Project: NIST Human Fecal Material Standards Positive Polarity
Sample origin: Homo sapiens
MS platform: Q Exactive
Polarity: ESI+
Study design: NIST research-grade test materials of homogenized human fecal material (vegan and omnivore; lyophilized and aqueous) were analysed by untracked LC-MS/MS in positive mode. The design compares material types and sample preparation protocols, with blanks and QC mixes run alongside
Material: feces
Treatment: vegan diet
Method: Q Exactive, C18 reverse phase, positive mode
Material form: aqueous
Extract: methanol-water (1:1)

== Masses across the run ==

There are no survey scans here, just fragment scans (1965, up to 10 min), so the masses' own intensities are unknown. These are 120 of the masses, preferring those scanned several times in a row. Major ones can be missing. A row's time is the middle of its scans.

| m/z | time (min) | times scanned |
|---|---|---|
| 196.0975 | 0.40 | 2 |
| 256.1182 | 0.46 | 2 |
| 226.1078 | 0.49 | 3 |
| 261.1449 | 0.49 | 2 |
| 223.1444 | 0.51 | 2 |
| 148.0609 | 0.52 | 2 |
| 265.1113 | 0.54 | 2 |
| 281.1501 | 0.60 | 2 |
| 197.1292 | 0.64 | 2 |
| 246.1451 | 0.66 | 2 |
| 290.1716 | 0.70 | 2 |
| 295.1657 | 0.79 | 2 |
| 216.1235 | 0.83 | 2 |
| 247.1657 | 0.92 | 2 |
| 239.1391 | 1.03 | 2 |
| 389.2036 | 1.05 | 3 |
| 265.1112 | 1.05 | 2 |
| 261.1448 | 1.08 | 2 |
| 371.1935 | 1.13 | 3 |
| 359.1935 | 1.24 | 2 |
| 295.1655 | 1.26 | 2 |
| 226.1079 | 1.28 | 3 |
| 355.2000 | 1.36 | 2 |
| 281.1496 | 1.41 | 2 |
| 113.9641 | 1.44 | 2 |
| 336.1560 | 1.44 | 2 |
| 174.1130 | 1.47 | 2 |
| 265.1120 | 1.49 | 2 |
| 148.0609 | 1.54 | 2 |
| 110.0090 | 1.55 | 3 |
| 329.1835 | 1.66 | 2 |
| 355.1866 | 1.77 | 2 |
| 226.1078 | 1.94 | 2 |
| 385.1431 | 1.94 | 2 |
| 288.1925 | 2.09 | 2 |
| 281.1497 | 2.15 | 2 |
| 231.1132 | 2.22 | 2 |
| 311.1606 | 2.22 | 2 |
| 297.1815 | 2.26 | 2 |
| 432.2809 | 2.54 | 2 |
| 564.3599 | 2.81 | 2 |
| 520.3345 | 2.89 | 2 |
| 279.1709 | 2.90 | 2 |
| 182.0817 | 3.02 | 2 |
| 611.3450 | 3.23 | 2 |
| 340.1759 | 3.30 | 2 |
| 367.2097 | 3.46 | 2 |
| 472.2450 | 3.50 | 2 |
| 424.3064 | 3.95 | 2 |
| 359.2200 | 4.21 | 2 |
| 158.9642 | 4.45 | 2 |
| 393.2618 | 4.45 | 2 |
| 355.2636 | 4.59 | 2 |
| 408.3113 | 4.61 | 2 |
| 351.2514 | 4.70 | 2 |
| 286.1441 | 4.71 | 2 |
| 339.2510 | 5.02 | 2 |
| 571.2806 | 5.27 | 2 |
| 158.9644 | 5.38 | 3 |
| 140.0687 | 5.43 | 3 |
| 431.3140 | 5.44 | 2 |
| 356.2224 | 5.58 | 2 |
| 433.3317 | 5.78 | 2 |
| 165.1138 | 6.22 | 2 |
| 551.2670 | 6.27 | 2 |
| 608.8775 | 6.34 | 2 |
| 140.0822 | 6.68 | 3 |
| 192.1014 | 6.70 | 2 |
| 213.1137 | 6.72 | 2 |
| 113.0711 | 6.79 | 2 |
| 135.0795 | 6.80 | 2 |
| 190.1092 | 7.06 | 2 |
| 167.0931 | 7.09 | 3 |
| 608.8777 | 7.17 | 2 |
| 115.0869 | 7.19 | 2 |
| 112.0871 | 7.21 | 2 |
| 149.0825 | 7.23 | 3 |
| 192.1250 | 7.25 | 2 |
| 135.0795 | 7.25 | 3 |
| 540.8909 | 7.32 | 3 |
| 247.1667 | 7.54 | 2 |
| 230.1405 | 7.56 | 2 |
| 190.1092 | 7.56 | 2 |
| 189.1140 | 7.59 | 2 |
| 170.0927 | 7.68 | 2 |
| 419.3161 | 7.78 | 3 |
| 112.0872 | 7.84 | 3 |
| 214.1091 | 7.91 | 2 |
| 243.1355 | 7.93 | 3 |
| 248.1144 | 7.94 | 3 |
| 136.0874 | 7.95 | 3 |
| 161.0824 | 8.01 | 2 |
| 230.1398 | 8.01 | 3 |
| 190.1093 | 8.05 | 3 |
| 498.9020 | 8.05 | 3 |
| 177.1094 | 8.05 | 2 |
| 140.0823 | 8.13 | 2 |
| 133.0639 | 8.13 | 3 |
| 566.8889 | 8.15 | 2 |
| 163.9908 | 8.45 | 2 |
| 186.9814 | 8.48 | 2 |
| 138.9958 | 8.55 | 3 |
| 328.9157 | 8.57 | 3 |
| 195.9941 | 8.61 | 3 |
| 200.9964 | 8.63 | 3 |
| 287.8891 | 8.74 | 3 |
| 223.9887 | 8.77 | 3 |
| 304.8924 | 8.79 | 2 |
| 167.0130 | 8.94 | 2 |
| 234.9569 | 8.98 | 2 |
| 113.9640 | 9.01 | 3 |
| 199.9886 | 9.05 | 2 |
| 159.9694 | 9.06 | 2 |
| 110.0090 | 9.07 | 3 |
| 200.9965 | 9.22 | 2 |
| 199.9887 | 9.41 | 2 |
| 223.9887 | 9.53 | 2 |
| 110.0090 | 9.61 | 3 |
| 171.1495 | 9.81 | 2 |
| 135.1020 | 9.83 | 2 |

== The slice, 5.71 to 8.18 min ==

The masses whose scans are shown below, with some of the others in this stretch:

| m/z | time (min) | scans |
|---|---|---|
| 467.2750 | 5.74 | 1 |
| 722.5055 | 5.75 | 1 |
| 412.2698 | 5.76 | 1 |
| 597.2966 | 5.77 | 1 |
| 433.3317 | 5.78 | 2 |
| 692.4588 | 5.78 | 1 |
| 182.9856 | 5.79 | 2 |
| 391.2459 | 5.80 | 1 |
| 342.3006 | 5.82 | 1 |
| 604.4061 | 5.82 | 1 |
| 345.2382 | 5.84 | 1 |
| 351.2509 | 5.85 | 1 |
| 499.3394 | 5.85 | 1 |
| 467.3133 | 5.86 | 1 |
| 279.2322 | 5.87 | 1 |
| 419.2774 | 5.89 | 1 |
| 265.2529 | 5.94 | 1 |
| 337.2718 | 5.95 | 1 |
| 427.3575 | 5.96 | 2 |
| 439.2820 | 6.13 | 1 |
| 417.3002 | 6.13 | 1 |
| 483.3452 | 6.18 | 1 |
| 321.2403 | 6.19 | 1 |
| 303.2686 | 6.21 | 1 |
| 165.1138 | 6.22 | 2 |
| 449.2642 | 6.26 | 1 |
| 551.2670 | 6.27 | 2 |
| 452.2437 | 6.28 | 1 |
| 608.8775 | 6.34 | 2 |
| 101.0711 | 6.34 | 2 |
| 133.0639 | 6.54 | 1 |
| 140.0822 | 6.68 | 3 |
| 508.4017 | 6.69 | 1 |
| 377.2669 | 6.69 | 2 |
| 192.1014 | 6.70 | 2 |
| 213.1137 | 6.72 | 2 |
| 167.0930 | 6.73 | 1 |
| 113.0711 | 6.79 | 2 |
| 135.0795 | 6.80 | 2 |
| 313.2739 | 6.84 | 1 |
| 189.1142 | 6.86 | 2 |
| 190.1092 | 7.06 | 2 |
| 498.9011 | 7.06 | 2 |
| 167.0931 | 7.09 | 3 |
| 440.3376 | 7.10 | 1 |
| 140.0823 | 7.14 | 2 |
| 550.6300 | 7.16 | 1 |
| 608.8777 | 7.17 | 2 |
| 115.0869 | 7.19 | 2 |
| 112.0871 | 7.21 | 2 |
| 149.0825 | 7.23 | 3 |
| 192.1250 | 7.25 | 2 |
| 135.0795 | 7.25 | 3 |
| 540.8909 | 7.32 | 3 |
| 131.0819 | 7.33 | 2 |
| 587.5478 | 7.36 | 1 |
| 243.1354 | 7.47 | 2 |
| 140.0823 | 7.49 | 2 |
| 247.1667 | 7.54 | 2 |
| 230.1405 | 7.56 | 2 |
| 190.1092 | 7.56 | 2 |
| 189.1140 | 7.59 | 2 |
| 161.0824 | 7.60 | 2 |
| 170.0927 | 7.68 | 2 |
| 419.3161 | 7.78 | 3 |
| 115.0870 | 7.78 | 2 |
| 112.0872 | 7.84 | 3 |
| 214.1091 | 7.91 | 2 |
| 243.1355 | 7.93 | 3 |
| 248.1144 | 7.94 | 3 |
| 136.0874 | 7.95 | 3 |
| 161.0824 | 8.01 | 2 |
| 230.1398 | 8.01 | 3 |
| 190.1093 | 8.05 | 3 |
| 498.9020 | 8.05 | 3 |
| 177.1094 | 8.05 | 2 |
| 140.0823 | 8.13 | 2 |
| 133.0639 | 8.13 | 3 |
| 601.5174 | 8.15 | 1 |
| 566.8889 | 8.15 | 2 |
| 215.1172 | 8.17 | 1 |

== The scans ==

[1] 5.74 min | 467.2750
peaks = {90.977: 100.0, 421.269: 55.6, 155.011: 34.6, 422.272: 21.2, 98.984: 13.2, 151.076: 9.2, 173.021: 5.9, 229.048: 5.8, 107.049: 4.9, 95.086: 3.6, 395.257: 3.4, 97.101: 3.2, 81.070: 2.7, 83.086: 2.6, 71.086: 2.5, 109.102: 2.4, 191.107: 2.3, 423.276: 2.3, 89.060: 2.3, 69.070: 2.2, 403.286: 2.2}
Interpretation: Precursor loses CH2O2 to 421.269. By mass alone: 151.076 C9H11O2+. Formula: undetermined. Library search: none.

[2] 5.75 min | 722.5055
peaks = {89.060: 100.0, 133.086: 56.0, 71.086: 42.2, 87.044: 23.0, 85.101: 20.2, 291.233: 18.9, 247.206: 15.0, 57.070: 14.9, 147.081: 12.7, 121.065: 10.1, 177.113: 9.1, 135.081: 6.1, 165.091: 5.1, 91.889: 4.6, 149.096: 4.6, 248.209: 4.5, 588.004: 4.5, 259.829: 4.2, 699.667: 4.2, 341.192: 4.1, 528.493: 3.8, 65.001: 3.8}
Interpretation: [M+NH4]+ of C37H68O12; a weak lead is CCCCCCCCCc1ccc(OCCOCCOCCOCCOCCOCCOCCOCCOCCOCCOCCO)cc1 or something close to it.
Peak assignments:
57.070 C4H9+
71.086 C5H11+
85.101 C6H13+
87.044 C4H7O2+
89.060 C4H9O2+
121.065 C8H9O+
133.086 C6H13O3+
135.081 C9H11O+
147.081 C10H11O+
149.096 C10H13O+
165.091 C10H13O2+
177.113 C8H17O4+
247.206 C17H27O+
291.233 C19H31O2+
Candidates for C37H68O12 [M+NH4]+, with the chance of each:
CCCCCCCCCc1ccc(OCCOCCOCCOCCOCCOCCOCCOCCOCCOCCOCCO)cc1 (0.37)
CCCCCCC(C)(C)c1ccc(OCCOCCOCCOCCOCCOCCOCCOCCOCCOCCOCCO)cc1 (0.11)
CCC(C)CCC(CC)c1ccc(OCCOCCOCCOCCOCCOCCOCCOCCOCCOCCOCCO)cc1 (0.06)
not listed (0.46)

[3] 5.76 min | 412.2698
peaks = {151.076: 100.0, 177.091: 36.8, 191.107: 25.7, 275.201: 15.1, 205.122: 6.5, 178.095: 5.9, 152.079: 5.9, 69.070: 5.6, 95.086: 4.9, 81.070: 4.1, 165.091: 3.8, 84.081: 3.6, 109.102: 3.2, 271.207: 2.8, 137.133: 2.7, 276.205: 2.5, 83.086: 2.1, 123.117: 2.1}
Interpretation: Likely CCCCCC(CC(CCc1ccc(OC)c(OC)c1)OC(C)=O)OC(C)=O or a close isomer (C22H34O6, [M+NH4]+).
Peak assignments:
69.070 C5H9+
81.070 C6H9+
95.086 C7H11+
151.076 C9H11O2+
177.091 C11H13O2+
191.107 C12H15O2+
205.122 C13H17O2+
275.201 C18H27O2+ loss of C4H11NO4

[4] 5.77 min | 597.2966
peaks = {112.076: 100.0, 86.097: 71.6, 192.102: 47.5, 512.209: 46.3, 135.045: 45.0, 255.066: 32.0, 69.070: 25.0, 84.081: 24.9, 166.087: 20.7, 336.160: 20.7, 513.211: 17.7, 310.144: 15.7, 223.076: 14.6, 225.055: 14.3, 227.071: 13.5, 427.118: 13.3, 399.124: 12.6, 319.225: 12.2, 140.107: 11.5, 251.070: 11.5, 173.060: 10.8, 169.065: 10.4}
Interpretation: [M+H]+ of C36H40N2O6; a weak lead is O=C(C1C(C=CC=Cc2ccc3c(c2)OCO3)C(C=Cc2ccc3c(c2)OCO3)C1C(=O)N1CCCCC1)N1CCCCC1 or something close to it.
Peak assignments:
69.070 C5H9+
84.081 C5H10N+
86.097 C5H12N+
112.076 C6H10NO+
135.045 C8H7O2+
140.107 C8H14NO+
166.087 C9H12NO2+
169.065 C12H9O+
173.060 C11H9O2+
192.102 C11H14NO2+
223.076 C15H11O2+
225.055 C14H9O3+
227.071 C14H11O3+
251.070 C16H11O3+
255.066 C15H11O4+
310.144 C19H20NO3+
336.160 C21H22NO3+
399.124 C25H19O5+ loss of C11H22N2O
427.118 C26H19O6+ loss of C10H22N2
512.209 C31H30NO6+ loss of C5H11N
Candidates for C36H40N2O6 [M+H]+, with the chance of each:
O=C(C1C(C=CC=Cc2ccc3c(c2)OCO3)C(C=Cc2ccc3c(c2)OCO3)C1C(=O)N1CCCCC1)N1CCCCC1 (0.19)
O=C(C1C=CC(C=Cc2ccc3c(c2)OCO3)C(C=Cc2ccc3c(c2)OCO3)C1C(=O)N1CCCCC1)N1CCCCC1 (0.05)
not listed (0.76)

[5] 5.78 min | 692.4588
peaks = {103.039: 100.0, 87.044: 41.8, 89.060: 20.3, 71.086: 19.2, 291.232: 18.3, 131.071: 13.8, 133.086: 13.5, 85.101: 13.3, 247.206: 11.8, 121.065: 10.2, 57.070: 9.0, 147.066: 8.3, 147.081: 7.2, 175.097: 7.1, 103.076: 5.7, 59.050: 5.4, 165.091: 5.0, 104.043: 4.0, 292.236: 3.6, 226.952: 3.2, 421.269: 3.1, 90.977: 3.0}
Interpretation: [M+NH4]+ of C35H62O12; a weak lead is CCCCCCCCCc1ccc(OCCOCCOCCOCCOCCOCCOCCOCCOCCOCC(=O)O)cc1 or something close to it.
Peak assignments:
57.070 C4H9+
59.050 C3H7O+
71.086 C5H11+
85.101 C6H13+
87.044 C4H7O2+
89.060 C4H9O2+
103.039 C4H7O3+
103.076 C5H11O2+
121.065 C8H9O+
131.071 C6H11O3+
133.086 C6H13O3+
147.066 C6H11O4+
147.081 C10H11O+
165.091 C10H13O2+
175.097 C8H15O4+
247.206 C17H27O+
291.232 C19H31O2+
Candidates for C35H62O12 [M+NH4]+, with the chance of each:
CCCCCCCCCc1ccc(OCCOCCOCCOCCOCCOCCOCCOCCOCCOCC(=O)O)cc1 (0.42)
CCC(C)CCC(CC)c1ccc(OCCOCCOCCOCCOCCOCCOCCOCCOCCOCC(=O)O)cc1 (0.06)
not listed (0.52)

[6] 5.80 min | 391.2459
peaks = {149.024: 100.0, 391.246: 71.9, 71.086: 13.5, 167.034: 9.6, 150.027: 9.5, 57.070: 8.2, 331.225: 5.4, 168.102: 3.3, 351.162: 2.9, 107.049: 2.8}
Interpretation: Ion C21H36NaO5+, likely [M+Na]+ of C21H36O5; structure open. This scan alone may not settle the call.
Peak assignments:
57.070 C4H9+
71.086 C5H11+
149.024 C8H5O3+
167.034 C8H7O4+
331.225 C19H32NaO3+ loss of C2H4O2
391.246 precursor
Candidates for C21H36O5 [M+Na]+, with the chance of each:
1,2r-diacetoxy-4r-hydroxy-n-heptadeca-16-yne, C#CCCCCCCCCCCCC(O)CC(COC(C)=O)OC(C)=O (0.08)
[(2R,4R)-2-acetyloxy-1-hydroxyheptadec-16-yn-4-yl] acetate, C#CCCCCCCCCCCCC(CC(CO)OC(C)=O)OC(C)=O (0.08)
1,4r-diacetoxy-2r-hydroxy-n-heptadec-16-yne, C#CCCCCCCCCCCCC(CC(O)COC(C)=O)OC(C)=O (0.03)
not listed (0.81)

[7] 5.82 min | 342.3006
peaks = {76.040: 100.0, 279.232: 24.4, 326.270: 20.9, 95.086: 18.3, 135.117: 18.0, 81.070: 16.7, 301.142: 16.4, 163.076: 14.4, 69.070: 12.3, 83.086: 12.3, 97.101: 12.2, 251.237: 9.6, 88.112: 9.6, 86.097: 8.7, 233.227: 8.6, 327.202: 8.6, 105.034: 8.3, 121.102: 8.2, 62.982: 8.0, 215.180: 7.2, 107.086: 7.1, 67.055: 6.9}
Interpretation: [M+H]+ of C20H39NO3; a weak lead is N-octadecanoyl-glycine, CCCCCCCCCCCCCCCCCC(=O)NCC(=O)O or something close to it. Class: Carboxylic acids and derivatives.
Peak assignments:
67.055 C5H7+
69.070 C5H9+
76.040 C2H6NO2+
81.070 C6H9+
83.086 C6H11+
86.097 C5H12N+
88.112 C5H14N+
95.086 C7H11+
97.101 C7H13+
105.034 C7H5O+
107.086 C8H11+
121.102 C9H13+
135.117 C10H15+
233.227 C17H29+
251.237 C17H31O+ loss of C3H9NO2
279.232 C18H31O2+
326.270 C19H36NO3+ loss of CH4

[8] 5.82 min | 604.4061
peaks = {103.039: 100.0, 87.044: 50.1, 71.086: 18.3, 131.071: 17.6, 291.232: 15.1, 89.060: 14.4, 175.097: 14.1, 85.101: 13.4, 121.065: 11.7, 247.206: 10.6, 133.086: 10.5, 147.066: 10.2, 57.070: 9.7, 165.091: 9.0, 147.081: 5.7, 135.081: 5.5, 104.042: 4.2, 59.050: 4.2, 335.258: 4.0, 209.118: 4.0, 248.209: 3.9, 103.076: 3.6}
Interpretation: [M+NH4]+ of C31H54O10; a weak lead is CCCCCCCCCc1ccc(OCCOCCOCCOCCOCCOCCOCCOCC(=O)O)cc1 or something close to it. Class: Phenol ethers.
Peak assignments:
57.070 C4H9+
59.050 C3H7O+
71.086 C5H11+
85.101 C6H13+
87.044 C4H7O2+
89.060 C4H9O2+
103.039 C4H7O3+
121.065 C8H9O+
131.071 C6H11O3+
133.086 C6H13O3+
135.081 C9H11O+
147.066 C6H11O4+
147.081 C10H11O+
165.091 C10H13O2+
175.097 C8H15O4+
209.118 C12H17O3+
247.206 C17H27O+
291.232 C19H31O2+
Candidates for C31H54O10 [M+NH4]+, with the chance of each:
CCCCCCCCCc1ccc(OCCOCCOCCOCCOCCOCCOCCOCC(=O)O)cc1 (0.39)
CCC(C)CCC(CC)c1ccc(OCCOCCOCCOCCOCCOCCOCCOCC(=O)O)cc1 (0.05)
CCCCCCC(C)(C)c1ccc(OCCOCCOCCOCCOCCOCCOCCOCC(=O)O)cc1 (in silico) (0.03)
not listed (0.53)

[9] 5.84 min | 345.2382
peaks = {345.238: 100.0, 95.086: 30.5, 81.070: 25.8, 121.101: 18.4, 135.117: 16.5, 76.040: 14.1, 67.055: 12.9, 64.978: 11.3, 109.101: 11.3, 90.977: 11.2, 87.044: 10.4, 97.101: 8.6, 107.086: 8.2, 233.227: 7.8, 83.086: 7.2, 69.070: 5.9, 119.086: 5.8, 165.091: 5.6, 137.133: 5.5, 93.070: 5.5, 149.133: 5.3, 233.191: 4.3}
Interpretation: By mass alone: 149.133 C11H17+, 137.133 C10H17+, 135.117 C10H15+, 121.101 C9H13+, 119.086 C9H11+, 109.101 C8H13+, 107.086 C8H11+, 97.101 C7H13+, 95.086 C7H11+, 93.070 C7H9+, 87.044 C4H7O2+, 83.086 C6H11+, 81.070 C6H9+, 76.040 C2H6NO2+, 69.070 C5H9+, 67.055 C5H7+. Candidate ion formulas, none certain: C17H33N2O5+, score 0.17. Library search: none.

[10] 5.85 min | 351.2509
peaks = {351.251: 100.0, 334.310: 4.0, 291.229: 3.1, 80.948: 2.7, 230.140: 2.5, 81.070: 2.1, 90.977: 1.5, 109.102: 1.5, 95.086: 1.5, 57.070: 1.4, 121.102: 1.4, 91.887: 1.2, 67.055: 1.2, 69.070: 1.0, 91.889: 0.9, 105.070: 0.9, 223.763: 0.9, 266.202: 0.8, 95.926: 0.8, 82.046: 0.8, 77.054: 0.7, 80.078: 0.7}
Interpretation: Ion formula probably C19H36NaO4+. This scan alone may not settle the call.

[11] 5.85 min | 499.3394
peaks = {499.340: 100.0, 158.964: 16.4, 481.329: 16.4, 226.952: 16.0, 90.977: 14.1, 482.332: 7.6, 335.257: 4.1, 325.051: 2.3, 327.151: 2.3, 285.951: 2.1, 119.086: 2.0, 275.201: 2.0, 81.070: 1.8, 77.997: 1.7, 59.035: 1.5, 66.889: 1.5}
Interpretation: Ion C29H48NaO5+, likely [M+Na]+ of C29H48O5; structure open.

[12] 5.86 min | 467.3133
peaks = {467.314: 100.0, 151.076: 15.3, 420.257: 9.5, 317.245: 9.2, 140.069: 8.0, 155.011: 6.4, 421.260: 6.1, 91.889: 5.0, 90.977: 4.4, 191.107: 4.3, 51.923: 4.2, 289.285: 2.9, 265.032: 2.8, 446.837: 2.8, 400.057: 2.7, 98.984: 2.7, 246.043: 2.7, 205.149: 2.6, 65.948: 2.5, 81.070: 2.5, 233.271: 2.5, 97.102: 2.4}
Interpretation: Ion formula probably C28H44NaO4+. This scan alone may not settle the call.

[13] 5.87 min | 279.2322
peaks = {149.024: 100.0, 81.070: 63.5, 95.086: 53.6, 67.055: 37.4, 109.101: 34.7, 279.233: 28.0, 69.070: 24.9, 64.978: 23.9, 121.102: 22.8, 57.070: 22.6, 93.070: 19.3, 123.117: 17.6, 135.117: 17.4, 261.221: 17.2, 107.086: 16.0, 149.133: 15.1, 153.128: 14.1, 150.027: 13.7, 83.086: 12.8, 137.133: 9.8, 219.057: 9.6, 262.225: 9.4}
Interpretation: The ion is C18H31O2+. Class: Fatty Acyls.
Peak assignments:
57.070 C4H9+
67.055 C5H7+
69.070 C5H9+
81.070 C6H9+ loss of C12H22O2
83.086 C6H11+ loss of C12H20O2
93.070 C7H9+ loss of C11H22O2
95.086 C7H11+ loss of C11H20O2
107.086 C8H11+ loss of C10H20O2
109.101 C8H13+ loss of C10H18O2
121.102 C9H13+ loss of C9H18O2
123.117 C9H15+ loss of C9H16O2
135.117 C10H15+ loss of C8H16O2
137.133 C10H17+ loss of C8H14O2
149.133 C11H17+ loss of C7H14O2
153.128 C10H17O+ loss of C8H14O
261.221 C18H29O+ loss of H2O
279.233 precursor

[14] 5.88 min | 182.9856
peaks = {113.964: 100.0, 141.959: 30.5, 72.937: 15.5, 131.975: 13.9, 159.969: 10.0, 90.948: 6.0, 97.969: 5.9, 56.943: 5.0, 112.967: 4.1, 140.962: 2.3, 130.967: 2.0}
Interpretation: Reads as inorganic or metal-containing ion.

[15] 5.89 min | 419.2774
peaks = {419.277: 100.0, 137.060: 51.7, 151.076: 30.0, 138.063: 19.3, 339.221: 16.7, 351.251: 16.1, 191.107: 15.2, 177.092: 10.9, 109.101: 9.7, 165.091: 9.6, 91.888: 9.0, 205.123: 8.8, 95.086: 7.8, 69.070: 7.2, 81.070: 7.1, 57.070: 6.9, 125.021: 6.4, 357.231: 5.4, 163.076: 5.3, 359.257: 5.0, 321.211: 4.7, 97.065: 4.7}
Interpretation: Ion formula probably C23H40NaO5+. This scan alone may not settle the call.
Peak assignments:
57.070 C4H9+
69.070 C5H9+
81.070 C6H9+
95.086 C7H11+
97.065 C6H9O+
109.101 C8H13+
125.021 C4H6NaO3+
137.060 C8H9O2+
151.076 C9H11O2+
163.076 C10H11O2+
165.091 C10H13O2+
177.092 C11H13O2+
191.107 C12H15O2+
205.123 C13H17O2+
351.251 C19H36NaO4+ loss of C4H4O
359.257 C21H36NaO3+ loss of C2H4O2
419.277 precursor

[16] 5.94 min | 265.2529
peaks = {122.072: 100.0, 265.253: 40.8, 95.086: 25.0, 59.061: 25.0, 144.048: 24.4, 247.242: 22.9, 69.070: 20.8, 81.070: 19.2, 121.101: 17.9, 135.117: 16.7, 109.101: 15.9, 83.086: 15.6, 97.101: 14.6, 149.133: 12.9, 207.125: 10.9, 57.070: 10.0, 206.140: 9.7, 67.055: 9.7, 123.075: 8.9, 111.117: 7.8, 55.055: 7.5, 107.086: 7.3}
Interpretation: The ion is C18H33O+.
Peak assignments:
55.055 C4H7+
57.070 C4H9+
67.055 C5H7+ loss of C13H26O
69.070 C5H9+ loss of C13H24O
81.070 C6H9+ loss of C12H24O
83.086 C6H11+ loss of C12H22O
95.086 C7H11+ loss of C11H22O
97.101 C7H13+ loss of C11H20O
107.086 C8H11+ loss of C10H22O
109.101 C8H13+ loss of C10H20O
111.117 C8H15+ loss of C10H18O
121.101 C9H13+ loss of C9H20O
135.117 C10H15+ loss of C8H18O
149.133 C11H17+ loss of C7H16O
247.242 C18H31+ loss of H2O
265.253 precursor

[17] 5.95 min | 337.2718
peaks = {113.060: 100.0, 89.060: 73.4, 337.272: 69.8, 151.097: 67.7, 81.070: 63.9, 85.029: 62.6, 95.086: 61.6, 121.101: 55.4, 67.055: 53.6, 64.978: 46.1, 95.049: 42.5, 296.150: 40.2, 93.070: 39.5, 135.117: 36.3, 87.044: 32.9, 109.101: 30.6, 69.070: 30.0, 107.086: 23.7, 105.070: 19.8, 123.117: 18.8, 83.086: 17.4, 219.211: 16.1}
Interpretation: Ion formula probably C19H38NaO3+. This scan alone may not settle the call.
Peak assignments:
67.055 C5H7+
69.070 C5H9+
81.070 C6H9+
83.086 C6H11+
85.029 C4H5O2+
87.044 C4H7O2+
93.070 C7H9+
95.049 C6H7O+
95.086 C7H11+
105.070 C8H9+
107.086 C8H11+
109.101 C8H13+
113.060 C6H9O2+
121.101 C9H13+
123.117 C9H15+
135.117 C10H15+
219.211 C16H27+
337.272 precursor

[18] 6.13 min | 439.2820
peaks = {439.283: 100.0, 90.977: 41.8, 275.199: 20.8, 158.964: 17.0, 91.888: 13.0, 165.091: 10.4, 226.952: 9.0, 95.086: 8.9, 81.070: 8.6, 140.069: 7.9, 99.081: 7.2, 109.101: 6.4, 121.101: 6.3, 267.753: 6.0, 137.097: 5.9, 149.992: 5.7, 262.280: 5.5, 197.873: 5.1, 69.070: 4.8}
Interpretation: The ion is C26H40NaO4+. Another ion of the same compound would help confirm this.

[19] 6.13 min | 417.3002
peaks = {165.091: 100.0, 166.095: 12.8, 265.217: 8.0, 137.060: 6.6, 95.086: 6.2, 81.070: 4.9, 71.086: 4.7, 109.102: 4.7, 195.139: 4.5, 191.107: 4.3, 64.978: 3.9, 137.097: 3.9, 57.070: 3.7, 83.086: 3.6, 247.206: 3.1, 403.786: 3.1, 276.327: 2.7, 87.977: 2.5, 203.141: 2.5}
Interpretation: Ion C26H41O4+, likely [M+H]+ of C26H40O4; structure open.
Peak assignments:
71.086 C5H11+
81.070 C6H9+
95.086 C7H11+
109.102 C8H13+
137.060 C8H9O2+
165.091 C10H13O2+
191.107 C12H15O2+
195.139 C12H19O2+
265.217 C17H29O2+ loss of C9H12O2

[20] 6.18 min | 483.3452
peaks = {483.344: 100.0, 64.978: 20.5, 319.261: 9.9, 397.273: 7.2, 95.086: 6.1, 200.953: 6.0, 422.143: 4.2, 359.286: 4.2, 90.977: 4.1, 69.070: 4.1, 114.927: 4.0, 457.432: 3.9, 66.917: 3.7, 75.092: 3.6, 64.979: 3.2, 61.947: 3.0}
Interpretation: Ion formula probably C26H47N2O6+. This scan alone may not settle the call.

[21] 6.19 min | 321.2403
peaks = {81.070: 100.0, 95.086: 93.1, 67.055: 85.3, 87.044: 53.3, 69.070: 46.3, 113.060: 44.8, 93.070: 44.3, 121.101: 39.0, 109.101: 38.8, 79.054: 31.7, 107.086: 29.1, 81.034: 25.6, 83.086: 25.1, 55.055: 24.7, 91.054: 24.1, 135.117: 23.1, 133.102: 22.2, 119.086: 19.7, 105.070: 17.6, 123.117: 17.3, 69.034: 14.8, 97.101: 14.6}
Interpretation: Ion formula probably C18H34NaO3+.
Peak assignments:
55.055 C4H7+
67.055 C5H7+
69.034 C4H5O+
69.070 C5H9+
79.054 C6H7+
81.034 C5H5O+
81.070 C6H9+
83.086 C6H11+
87.044 C4H7O2+
91.054 C7H7+
93.070 C7H9+
95.086 C7H11+
97.101 C7H13+
105.070 C8H9+
107.086 C8H11+
109.101 C8H13+
113.060 C6H9O2+
119.086 C9H11+
121.101 C9H13+
123.117 C9H15+ loss of C9H19NaO3
133.102 C10H13+
135.117 C10H15+

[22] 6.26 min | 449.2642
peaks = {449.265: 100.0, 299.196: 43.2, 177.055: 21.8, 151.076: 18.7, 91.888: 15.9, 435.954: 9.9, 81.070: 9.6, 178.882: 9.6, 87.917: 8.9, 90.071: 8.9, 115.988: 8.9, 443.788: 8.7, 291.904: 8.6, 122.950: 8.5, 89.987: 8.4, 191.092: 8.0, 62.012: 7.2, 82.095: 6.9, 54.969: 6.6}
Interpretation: By mass alone: 151.076 C9H11O2+, 81.070 C6H9+. Formula: undetermined. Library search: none.

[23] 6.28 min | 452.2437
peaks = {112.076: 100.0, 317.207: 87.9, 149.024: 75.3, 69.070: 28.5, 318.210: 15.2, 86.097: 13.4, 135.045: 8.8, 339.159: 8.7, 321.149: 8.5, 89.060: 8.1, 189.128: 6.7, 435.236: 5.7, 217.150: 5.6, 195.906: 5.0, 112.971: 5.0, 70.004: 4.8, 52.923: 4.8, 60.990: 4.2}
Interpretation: By mass alone: 112.076 C6H10NO+, 89.060 C4H9O2+, 86.097 C5H12N+, 69.070 C5H9+. Formula: undetermined. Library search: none.

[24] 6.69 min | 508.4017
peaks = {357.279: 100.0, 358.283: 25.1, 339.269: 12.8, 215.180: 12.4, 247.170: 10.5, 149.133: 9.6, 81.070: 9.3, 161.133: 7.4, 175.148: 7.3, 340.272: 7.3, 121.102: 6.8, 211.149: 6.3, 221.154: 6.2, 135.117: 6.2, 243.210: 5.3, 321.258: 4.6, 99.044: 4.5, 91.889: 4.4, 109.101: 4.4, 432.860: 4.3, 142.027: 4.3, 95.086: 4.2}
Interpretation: Ion C30H54NO5+, likely [M+NH4]+ of C30H50O5; structure open. Some main peaks are unassigned, so the spectrum may be mixed.

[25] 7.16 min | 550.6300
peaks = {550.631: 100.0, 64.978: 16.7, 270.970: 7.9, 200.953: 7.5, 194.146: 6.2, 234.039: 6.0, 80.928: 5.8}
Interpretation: Reads as inorganic or metal-containing ion.

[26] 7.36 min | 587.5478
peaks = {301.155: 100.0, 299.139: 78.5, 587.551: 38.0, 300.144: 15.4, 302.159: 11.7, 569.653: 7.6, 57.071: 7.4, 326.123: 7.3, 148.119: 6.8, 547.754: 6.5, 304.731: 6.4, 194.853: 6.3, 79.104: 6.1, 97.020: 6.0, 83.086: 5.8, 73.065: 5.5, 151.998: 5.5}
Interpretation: By mass alone: 83.086 C6H11+, 73.065 C4H9O+. Formula: undetermined. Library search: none.

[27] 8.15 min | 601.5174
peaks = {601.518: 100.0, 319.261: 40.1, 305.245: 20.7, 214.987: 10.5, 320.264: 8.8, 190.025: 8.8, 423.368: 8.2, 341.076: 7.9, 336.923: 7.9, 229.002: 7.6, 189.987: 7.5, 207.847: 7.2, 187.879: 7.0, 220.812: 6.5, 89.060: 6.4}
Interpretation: The ion is C37H70NaO4+. Another ion of the same compound would help confirm this.

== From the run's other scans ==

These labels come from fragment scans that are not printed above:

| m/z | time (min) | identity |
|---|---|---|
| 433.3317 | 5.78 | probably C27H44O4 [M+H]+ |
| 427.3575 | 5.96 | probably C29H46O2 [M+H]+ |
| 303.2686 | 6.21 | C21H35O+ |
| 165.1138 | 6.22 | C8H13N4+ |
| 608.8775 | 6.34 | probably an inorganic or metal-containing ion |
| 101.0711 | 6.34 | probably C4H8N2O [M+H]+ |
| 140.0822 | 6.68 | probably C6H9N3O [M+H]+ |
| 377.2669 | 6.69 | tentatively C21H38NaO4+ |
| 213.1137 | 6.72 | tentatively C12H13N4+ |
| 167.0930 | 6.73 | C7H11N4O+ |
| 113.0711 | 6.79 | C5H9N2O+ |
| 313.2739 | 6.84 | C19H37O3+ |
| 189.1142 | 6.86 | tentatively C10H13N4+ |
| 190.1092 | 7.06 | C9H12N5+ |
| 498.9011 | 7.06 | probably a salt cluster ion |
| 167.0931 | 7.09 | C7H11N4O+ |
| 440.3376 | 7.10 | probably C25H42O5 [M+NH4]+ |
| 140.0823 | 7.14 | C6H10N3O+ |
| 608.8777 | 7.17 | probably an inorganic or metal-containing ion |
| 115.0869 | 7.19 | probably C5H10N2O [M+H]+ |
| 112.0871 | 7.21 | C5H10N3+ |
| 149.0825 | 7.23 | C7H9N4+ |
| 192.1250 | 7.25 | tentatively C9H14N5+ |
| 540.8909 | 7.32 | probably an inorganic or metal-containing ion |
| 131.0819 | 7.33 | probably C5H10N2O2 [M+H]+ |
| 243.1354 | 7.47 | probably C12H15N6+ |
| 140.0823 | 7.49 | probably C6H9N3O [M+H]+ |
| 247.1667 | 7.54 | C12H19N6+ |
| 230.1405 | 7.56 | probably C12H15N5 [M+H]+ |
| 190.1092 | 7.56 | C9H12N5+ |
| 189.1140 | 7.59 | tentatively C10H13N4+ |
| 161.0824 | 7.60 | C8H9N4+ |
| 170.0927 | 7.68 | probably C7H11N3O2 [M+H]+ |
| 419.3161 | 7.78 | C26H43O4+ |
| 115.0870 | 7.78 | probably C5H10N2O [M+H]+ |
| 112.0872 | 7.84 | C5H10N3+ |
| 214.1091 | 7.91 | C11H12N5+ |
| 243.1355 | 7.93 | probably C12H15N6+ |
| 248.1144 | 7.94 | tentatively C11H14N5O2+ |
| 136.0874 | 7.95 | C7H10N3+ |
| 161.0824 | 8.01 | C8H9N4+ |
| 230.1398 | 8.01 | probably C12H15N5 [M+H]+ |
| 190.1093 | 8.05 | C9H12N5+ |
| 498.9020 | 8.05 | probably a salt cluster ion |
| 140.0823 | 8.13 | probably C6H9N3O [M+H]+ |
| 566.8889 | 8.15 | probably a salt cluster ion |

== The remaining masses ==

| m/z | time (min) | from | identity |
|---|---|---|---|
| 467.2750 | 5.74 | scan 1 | unlabelled |
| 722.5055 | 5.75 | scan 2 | tentatively CCCCCCCCCc1ccc(OCCOCCOCCOCCOCCOCCOCCOCCOCCOCCOCCO)cc1 or an isomer, C37H68O12 [M+NH4]+, usually a lab contaminant |
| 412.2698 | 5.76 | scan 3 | likely CCCCCC(CC(CCc1ccc(OC)c(OC)c1)OC(C)=O)OC(C)=O or an isomer, C22H34O6 [M+NH4]+ |
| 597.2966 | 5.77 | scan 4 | tentatively O=C(C1C(C=CC=Cc2ccc3c(c2)OCO3)C(C=Cc2ccc3c(c2)OCO3)C1C(=O)N1CCCCC1)N1CCCCC1 or an isomer, C36H40N2O6 [M+H]+ |
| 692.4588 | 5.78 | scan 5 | tentatively CCCCCCCCCc1ccc(OCCOCCOCCOCCOCCOCCOCCOCCOCCOCC(=O)O)cc1 or an isomer, C35H62O12 [M+NH4]+, usually a lab contaminant |
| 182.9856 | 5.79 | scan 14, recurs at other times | probably an inorganic or metal-containing ion (perhaps background, or a peak's tail) |
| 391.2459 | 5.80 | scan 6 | probably C21H36O5 [M+Na]+ |
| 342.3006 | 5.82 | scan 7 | tentatively N-octadecanoyl-glycine or an isomer, C20H39NO3 [M+H]+ |
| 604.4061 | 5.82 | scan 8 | tentatively CCCCCCCCCc1ccc(OCCOCCOCCOCCOCCOCCOCCOCC(=O)O)cc1 or an isomer, C31H54O10 [M+NH4]+, usually a lab contaminant |
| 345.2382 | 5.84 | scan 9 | unlabelled |
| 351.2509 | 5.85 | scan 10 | tentatively C19H36NaO4+ |
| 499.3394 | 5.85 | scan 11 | probably C29H48O5 [M+Na]+ |
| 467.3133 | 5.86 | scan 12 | tentatively C28H44NaO4+ |
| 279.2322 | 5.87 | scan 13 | C18H31O2+ |
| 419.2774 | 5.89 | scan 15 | tentatively C23H40NaO5+ |
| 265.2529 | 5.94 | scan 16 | C18H33O+ |
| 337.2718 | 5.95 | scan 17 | tentatively C19H38NaO3+ |
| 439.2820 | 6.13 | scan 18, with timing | probably [M+Na]+ of the molecule that gives 417.3002 (C26H40O4) |
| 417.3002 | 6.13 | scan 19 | probably C26H40O4 [M+H]+ |
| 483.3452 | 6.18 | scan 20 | tentatively C26H47N2O6+ |
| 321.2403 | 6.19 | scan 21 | tentatively C18H34NaO3+ |
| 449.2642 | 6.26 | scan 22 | unlabelled |
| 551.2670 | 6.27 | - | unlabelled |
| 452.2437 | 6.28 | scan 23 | unlabelled |
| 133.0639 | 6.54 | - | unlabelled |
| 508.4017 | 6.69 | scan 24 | probably C30H50O5 [M+NH4]+ (the spectrum may be mixed) |
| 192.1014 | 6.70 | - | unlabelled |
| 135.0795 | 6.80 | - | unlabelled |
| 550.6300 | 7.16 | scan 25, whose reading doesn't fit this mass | unlabelled |
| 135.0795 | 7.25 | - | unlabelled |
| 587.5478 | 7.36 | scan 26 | unlabelled |
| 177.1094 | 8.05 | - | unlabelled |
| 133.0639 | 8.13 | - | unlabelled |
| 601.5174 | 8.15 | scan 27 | probably C37H70NaO4+ |
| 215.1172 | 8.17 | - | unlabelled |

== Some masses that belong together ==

- At 6.13 min, 2 masses probably come from one molecule, C26H40O4: 417.3002 [M+H]+ and 439.2820 [M+Na]+.